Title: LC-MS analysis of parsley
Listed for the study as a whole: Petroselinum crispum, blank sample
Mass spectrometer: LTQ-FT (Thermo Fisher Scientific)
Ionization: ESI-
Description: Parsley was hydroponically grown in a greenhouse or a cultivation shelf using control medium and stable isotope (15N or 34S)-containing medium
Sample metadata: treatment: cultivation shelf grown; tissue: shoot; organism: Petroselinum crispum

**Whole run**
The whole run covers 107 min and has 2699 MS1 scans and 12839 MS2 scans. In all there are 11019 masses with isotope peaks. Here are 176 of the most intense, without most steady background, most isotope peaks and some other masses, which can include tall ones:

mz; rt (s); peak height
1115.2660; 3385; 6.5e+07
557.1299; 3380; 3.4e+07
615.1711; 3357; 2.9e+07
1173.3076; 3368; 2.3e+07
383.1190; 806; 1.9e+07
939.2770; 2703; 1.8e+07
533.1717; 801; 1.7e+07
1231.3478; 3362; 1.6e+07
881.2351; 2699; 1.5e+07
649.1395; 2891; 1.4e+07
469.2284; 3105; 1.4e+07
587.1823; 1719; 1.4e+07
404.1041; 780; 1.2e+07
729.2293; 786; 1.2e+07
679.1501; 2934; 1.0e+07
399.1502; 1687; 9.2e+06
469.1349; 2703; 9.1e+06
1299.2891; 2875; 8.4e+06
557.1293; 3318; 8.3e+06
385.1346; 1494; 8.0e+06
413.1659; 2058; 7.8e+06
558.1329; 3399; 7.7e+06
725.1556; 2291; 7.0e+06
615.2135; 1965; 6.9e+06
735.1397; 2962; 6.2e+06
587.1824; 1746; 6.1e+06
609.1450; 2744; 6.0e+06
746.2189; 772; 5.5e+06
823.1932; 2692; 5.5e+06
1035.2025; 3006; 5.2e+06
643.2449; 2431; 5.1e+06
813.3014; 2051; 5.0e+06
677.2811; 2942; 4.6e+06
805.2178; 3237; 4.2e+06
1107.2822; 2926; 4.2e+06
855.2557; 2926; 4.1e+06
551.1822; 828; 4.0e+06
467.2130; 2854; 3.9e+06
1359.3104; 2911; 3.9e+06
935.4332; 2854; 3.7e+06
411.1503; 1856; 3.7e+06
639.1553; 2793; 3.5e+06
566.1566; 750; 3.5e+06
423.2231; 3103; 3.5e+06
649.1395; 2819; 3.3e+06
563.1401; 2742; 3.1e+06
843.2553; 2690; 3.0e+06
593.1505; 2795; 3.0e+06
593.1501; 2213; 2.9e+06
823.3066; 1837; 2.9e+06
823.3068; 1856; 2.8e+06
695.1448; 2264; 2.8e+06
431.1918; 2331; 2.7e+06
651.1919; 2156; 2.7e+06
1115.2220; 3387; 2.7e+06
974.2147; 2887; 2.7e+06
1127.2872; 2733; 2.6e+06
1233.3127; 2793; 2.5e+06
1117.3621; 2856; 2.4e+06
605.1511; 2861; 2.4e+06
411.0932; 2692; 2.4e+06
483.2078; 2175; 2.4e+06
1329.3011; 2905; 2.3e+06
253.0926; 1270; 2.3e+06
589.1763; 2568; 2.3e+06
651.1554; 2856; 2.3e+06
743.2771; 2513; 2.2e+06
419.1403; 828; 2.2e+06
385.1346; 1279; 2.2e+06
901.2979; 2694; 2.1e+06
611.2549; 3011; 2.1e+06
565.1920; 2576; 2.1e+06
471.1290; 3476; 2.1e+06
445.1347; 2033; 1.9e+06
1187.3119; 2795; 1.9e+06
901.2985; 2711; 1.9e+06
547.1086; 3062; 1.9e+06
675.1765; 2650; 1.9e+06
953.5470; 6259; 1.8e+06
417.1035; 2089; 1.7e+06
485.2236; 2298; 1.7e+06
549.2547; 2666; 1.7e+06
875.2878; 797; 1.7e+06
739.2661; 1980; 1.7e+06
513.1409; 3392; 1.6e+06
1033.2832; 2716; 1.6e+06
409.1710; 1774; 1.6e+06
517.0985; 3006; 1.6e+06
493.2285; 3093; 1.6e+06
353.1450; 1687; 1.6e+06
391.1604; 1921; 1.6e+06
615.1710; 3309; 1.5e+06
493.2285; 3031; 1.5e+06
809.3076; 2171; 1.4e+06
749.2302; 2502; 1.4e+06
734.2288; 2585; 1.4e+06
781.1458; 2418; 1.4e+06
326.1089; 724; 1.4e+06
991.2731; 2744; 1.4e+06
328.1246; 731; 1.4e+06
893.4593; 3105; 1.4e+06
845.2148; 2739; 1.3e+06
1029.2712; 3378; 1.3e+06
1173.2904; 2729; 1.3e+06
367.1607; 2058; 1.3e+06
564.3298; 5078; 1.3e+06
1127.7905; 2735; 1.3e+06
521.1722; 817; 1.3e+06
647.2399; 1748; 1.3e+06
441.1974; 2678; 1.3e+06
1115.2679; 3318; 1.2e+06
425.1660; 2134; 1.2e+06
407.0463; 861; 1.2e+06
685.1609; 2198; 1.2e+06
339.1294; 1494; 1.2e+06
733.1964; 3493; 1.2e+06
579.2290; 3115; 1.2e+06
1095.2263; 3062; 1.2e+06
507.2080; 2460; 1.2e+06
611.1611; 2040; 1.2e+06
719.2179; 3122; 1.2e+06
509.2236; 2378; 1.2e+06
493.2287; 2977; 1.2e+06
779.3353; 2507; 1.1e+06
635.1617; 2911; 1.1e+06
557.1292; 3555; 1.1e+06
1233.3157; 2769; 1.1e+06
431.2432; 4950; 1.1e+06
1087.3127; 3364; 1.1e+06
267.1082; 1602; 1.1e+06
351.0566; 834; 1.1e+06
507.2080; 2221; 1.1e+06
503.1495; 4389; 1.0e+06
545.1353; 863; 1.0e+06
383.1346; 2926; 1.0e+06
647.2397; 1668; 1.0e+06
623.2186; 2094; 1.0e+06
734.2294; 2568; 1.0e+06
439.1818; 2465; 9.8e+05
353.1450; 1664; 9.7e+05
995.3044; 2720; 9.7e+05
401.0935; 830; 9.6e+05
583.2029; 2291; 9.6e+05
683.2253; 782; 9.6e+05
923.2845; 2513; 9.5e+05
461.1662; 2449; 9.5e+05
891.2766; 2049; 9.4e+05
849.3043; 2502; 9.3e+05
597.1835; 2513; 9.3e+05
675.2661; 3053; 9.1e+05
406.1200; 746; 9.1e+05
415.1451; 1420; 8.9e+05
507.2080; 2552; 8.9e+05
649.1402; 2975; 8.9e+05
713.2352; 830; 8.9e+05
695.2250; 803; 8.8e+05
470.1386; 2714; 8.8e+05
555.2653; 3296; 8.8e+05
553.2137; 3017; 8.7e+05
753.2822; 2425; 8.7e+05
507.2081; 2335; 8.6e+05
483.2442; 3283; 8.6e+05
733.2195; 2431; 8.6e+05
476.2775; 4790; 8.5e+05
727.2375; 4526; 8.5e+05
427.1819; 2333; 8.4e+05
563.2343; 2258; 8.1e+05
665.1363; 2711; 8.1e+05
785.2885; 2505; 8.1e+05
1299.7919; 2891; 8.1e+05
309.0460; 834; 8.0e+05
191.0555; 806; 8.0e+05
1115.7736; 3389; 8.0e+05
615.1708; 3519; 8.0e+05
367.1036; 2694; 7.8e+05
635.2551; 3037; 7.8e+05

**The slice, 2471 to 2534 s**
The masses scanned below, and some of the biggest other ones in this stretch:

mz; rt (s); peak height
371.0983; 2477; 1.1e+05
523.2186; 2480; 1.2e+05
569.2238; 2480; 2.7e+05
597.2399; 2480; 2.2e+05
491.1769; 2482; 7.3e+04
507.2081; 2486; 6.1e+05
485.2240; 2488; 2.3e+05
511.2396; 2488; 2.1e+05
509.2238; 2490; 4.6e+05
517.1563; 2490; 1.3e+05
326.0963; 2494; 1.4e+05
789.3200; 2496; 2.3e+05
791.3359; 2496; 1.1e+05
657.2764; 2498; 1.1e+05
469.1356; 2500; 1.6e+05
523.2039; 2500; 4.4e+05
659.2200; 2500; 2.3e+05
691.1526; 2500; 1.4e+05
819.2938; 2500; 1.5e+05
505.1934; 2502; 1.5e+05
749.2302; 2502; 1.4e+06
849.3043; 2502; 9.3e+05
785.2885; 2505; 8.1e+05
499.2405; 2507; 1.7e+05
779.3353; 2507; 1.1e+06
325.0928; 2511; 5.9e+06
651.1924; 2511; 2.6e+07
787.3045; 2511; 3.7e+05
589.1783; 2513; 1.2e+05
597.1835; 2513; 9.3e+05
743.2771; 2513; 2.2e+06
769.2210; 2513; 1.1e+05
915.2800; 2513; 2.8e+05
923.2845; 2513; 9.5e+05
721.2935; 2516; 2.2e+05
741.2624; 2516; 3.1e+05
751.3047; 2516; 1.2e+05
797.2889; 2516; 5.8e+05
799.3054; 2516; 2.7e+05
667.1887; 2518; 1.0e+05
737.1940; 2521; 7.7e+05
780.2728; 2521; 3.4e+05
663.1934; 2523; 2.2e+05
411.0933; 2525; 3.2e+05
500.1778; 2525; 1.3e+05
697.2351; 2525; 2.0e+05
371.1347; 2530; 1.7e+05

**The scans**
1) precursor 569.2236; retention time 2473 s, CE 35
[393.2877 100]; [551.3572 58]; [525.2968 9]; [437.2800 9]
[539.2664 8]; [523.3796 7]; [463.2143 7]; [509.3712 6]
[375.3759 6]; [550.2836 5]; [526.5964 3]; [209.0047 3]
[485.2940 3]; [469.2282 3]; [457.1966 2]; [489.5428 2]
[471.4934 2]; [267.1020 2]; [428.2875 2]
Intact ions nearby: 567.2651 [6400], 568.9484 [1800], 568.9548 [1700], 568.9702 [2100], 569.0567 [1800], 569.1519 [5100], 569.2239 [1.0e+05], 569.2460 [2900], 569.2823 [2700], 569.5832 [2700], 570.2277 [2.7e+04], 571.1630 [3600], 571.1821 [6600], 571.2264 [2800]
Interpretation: Tentative composition C27H37O13-. This scan alone may not settle the call. Some main peaks are unassigned, so the spectrum may be mixed.

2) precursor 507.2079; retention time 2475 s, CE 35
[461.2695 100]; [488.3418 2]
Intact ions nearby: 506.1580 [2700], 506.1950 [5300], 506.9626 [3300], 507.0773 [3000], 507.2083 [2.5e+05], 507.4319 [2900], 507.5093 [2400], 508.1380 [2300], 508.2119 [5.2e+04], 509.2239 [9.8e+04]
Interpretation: Tentative composition C22H35O13-. This scan alone may not settle the call. Some main peaks are unassigned, so the spectrum may be mixed.

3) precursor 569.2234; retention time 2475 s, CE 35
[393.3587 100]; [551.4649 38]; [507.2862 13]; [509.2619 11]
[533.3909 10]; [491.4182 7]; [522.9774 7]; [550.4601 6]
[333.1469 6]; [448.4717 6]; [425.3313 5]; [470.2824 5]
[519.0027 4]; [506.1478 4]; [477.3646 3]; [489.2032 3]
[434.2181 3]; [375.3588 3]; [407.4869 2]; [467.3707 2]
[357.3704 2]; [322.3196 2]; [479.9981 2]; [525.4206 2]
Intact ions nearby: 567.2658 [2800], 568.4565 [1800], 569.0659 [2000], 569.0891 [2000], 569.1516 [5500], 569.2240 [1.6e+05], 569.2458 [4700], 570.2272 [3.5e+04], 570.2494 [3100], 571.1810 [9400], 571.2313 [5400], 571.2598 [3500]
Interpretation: Tentative composition C27H37O13-. This scan alone may not settle the call. Some main peaks are unassigned, so the spectrum may be mixed.

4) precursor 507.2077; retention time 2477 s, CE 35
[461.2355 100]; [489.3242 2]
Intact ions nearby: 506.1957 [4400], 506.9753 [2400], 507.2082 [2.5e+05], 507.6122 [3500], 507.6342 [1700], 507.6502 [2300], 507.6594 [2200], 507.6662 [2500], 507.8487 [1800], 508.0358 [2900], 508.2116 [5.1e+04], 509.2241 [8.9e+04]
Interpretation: Tentative composition C22H35O13-. This scan alone may not settle the call. Some main peaks are unassigned, so the spectrum may be mixed.

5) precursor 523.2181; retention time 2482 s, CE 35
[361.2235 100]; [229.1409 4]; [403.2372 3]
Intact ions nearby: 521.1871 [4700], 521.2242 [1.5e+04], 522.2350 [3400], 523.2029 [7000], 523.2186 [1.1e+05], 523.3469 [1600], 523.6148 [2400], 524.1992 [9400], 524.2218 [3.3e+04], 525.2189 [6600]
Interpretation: Tentative composition C26H35O11-. Another ion of the same compound would help confirm this.

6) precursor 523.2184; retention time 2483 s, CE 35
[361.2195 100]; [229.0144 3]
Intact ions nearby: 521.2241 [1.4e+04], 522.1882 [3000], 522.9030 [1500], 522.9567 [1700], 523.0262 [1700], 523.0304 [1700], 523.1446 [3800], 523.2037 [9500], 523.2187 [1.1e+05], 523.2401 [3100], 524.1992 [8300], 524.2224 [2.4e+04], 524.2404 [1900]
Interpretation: Tentative composition C26H35O11-. Another ion of the same compound would help confirm this.

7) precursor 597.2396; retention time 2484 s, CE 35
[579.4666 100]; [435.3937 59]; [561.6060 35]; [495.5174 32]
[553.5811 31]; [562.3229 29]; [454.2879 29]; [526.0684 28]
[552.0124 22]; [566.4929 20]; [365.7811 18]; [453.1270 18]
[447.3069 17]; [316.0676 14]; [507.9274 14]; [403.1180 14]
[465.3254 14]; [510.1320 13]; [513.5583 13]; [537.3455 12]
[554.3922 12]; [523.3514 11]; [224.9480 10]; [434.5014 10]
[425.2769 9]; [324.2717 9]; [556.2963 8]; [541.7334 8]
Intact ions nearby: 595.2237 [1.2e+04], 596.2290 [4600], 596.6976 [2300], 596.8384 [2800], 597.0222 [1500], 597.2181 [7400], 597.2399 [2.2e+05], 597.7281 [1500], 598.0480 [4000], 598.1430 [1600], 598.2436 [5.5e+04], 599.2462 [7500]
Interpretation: Tentative composition C25H41O16-. Some main peaks are unassigned, so the spectrum may be mixed.

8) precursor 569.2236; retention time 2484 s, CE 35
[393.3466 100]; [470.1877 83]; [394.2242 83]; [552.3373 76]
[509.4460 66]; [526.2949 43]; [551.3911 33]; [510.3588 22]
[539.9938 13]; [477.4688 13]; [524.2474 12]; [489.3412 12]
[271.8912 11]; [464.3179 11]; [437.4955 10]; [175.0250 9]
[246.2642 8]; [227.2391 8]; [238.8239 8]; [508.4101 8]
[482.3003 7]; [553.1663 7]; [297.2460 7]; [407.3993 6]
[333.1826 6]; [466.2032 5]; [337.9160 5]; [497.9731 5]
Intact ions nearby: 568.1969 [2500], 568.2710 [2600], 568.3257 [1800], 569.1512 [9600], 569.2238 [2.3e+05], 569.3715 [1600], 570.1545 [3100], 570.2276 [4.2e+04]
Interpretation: Tentative composition C27H37O13-. This scan alone may not settle the call. Some main peaks are unassigned, so the spectrum may be mixed.

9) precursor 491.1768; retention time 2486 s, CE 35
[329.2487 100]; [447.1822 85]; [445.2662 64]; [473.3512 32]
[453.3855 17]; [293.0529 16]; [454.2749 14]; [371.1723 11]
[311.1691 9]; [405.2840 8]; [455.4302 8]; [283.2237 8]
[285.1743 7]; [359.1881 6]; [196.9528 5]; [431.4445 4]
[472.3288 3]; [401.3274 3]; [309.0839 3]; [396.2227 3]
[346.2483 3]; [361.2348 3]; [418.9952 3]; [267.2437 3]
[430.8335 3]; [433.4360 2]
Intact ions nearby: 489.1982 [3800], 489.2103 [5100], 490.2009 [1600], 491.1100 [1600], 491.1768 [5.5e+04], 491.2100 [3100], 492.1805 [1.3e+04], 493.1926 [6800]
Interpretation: Tentative composition C21H31O13-. Some main peaks are unassigned, so the spectrum may be mixed.

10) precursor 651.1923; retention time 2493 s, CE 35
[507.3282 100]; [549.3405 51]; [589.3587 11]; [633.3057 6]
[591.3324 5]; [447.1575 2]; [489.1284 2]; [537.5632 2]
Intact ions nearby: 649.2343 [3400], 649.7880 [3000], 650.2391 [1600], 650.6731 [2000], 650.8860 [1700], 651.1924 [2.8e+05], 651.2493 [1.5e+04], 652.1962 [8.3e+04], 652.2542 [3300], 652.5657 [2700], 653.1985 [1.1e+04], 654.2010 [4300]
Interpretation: Tentative composition C30H35O16-. Some main peaks are unassigned, so the spectrum may be mixed.

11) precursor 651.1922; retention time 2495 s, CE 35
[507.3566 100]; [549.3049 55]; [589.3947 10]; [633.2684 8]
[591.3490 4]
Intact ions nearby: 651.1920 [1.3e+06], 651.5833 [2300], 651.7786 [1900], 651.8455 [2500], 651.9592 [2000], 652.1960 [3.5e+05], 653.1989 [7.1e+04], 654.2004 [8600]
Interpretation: Tentative composition C30H35O16-. This scan alone may not settle the call. Some main peaks are unassigned, so the spectrum may be mixed.

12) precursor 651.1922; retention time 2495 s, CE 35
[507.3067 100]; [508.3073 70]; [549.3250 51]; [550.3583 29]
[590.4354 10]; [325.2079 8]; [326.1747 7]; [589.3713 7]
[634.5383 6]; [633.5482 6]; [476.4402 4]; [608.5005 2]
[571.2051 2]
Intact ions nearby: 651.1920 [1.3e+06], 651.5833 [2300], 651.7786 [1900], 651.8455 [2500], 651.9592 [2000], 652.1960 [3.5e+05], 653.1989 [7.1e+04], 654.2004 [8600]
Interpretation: Tentative composition C30H35O16-. This scan alone may not settle the call. Some main peaks are unassigned, so the spectrum may be mixed.

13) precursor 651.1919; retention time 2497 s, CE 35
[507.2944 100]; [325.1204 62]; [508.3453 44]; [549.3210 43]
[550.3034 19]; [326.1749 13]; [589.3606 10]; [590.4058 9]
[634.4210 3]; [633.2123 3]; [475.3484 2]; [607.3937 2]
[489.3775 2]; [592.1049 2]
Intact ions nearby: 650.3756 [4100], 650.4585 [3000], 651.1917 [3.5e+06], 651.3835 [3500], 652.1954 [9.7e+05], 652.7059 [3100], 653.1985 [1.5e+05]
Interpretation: Tentative composition C30H35O16-. This scan alone may not settle the call. Some main peaks are unassigned, so the spectrum may be mixed.

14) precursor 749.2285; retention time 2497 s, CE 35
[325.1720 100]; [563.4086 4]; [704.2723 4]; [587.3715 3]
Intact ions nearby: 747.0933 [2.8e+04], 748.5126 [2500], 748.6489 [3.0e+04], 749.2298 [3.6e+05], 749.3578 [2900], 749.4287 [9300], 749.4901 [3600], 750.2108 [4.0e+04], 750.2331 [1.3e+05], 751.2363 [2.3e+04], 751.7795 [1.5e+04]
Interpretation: Tentative formulas, best first: C28H46O21P- 0.24.

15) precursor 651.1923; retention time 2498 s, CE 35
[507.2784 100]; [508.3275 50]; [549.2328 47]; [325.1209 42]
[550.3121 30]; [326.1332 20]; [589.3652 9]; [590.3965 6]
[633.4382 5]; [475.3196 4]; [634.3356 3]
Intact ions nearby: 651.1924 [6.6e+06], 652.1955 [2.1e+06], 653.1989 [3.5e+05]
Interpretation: Tentative composition C30H35O16-. This scan alone may not settle the call. Some main peaks are unassigned, so the spectrum may be mixed.

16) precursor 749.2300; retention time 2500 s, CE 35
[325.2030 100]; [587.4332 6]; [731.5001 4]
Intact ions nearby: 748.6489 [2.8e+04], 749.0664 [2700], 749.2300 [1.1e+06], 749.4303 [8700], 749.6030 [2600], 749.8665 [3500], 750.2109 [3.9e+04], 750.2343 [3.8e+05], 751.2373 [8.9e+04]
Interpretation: Tentative formulas, best first: C35H41O18- 0.84. Top candidate: [M-H]- of C35H42O18.

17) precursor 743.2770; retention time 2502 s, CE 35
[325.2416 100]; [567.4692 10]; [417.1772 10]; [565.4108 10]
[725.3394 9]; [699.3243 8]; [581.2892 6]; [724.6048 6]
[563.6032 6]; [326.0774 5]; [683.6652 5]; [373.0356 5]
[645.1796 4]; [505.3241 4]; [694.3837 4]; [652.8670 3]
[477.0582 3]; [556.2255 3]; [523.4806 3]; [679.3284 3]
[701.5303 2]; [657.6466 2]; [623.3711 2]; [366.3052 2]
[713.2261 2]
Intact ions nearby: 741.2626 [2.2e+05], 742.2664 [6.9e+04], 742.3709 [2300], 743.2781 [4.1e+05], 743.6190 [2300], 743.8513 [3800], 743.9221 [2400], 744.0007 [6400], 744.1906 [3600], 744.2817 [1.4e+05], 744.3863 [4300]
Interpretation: Tentative composition C34H47O18-. This scan alone may not settle the call.

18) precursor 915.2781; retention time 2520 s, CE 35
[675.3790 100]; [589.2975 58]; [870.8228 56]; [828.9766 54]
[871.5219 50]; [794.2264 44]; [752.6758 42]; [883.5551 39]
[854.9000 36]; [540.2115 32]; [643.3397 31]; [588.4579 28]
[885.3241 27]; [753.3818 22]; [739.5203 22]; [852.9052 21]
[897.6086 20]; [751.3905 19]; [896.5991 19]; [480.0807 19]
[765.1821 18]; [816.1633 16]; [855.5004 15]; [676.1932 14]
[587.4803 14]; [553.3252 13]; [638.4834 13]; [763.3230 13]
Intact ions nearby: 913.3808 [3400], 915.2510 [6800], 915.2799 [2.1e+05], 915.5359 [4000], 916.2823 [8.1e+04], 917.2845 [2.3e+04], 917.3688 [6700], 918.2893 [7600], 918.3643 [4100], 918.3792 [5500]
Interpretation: Tentative composition C40H51O24-. Some main peaks are unassigned, so the spectrum may be mixed.

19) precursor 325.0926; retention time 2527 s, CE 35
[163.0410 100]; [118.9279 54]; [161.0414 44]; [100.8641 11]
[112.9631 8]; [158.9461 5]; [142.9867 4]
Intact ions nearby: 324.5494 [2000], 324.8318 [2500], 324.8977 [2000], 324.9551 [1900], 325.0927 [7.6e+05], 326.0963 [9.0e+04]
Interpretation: Tentative composition C15H17O8-. Some main peaks are unassigned, so the spectrum may be mixed.

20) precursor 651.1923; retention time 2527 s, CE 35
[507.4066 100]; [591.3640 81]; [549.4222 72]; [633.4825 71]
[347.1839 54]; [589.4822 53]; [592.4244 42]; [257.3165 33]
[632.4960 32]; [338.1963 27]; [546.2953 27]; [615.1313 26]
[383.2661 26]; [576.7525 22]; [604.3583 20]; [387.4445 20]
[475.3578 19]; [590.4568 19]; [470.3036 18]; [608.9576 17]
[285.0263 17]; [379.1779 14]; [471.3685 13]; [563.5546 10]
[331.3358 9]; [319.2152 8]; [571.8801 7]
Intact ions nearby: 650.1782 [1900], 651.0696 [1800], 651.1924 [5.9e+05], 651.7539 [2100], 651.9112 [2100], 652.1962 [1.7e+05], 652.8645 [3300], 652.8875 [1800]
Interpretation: Tentative composition C30H35O16-. This scan alone may not settle the call. Some main peaks are unassigned, so the spectrum may be mixed.

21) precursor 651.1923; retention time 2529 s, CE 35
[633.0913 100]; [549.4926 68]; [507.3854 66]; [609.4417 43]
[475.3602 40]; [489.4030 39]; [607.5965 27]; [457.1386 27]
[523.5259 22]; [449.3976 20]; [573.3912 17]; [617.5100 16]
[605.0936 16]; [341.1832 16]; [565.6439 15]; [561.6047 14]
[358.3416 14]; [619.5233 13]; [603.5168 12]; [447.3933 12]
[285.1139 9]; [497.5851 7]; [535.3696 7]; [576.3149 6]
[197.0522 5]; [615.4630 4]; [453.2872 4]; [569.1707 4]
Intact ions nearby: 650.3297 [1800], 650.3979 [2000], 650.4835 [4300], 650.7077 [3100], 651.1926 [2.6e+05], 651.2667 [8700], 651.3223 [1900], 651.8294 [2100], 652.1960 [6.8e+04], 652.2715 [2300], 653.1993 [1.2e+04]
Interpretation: Tentative composition C30H35O16-. Some main peaks are unassigned, so the spectrum may be mixed.

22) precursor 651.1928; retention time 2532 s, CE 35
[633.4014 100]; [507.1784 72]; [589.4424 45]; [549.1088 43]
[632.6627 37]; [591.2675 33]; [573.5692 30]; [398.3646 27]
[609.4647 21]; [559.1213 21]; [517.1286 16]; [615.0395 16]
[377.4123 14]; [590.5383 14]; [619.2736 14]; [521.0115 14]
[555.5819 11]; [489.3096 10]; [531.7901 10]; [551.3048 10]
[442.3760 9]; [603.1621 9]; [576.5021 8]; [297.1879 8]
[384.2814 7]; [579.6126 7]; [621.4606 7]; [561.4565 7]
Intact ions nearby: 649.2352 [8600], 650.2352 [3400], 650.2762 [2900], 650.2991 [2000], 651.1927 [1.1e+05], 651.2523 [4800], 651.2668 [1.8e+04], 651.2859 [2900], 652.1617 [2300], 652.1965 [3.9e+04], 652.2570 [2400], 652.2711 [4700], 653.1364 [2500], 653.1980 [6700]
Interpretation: Tentative composition C30H35O16-. This scan alone may not settle the call. Some main peaks are unassigned, so the spectrum may be mixed.

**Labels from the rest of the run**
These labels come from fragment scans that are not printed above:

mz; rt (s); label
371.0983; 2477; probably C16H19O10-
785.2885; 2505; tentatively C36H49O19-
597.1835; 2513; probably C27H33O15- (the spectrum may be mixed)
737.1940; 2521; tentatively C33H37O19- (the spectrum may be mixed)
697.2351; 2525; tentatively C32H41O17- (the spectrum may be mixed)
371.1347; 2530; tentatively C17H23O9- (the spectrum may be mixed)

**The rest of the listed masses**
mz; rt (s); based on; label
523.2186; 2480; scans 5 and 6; tentatively C26H35O11-
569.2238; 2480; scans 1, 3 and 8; tentatively C27H37O13- (the spectrum may be mixed)
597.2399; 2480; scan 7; tentatively C25H41O16- (the spectrum may be mixed)
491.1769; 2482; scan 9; tentatively C21H31O13- (the spectrum may be mixed)
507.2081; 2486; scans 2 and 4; tentatively C22H35O13- (the spectrum may be mixed)
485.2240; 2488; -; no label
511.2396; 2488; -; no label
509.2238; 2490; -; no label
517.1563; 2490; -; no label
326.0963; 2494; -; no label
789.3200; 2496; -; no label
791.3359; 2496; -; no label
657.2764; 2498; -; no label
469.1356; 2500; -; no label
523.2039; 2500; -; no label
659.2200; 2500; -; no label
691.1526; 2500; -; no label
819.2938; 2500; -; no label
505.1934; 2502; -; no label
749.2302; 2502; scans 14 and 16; no label
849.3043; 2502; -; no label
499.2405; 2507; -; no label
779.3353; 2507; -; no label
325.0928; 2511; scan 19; tentatively C15H17O8- (the spectrum may be mixed)
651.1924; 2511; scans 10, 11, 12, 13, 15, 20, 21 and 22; tentatively C30H35O16- (the spectrum may be mixed)
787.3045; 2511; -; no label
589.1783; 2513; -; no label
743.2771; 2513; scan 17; tentatively C34H47O18-
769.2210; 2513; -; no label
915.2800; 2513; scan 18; tentatively C40H51O24- (the spectrum may be mixed)
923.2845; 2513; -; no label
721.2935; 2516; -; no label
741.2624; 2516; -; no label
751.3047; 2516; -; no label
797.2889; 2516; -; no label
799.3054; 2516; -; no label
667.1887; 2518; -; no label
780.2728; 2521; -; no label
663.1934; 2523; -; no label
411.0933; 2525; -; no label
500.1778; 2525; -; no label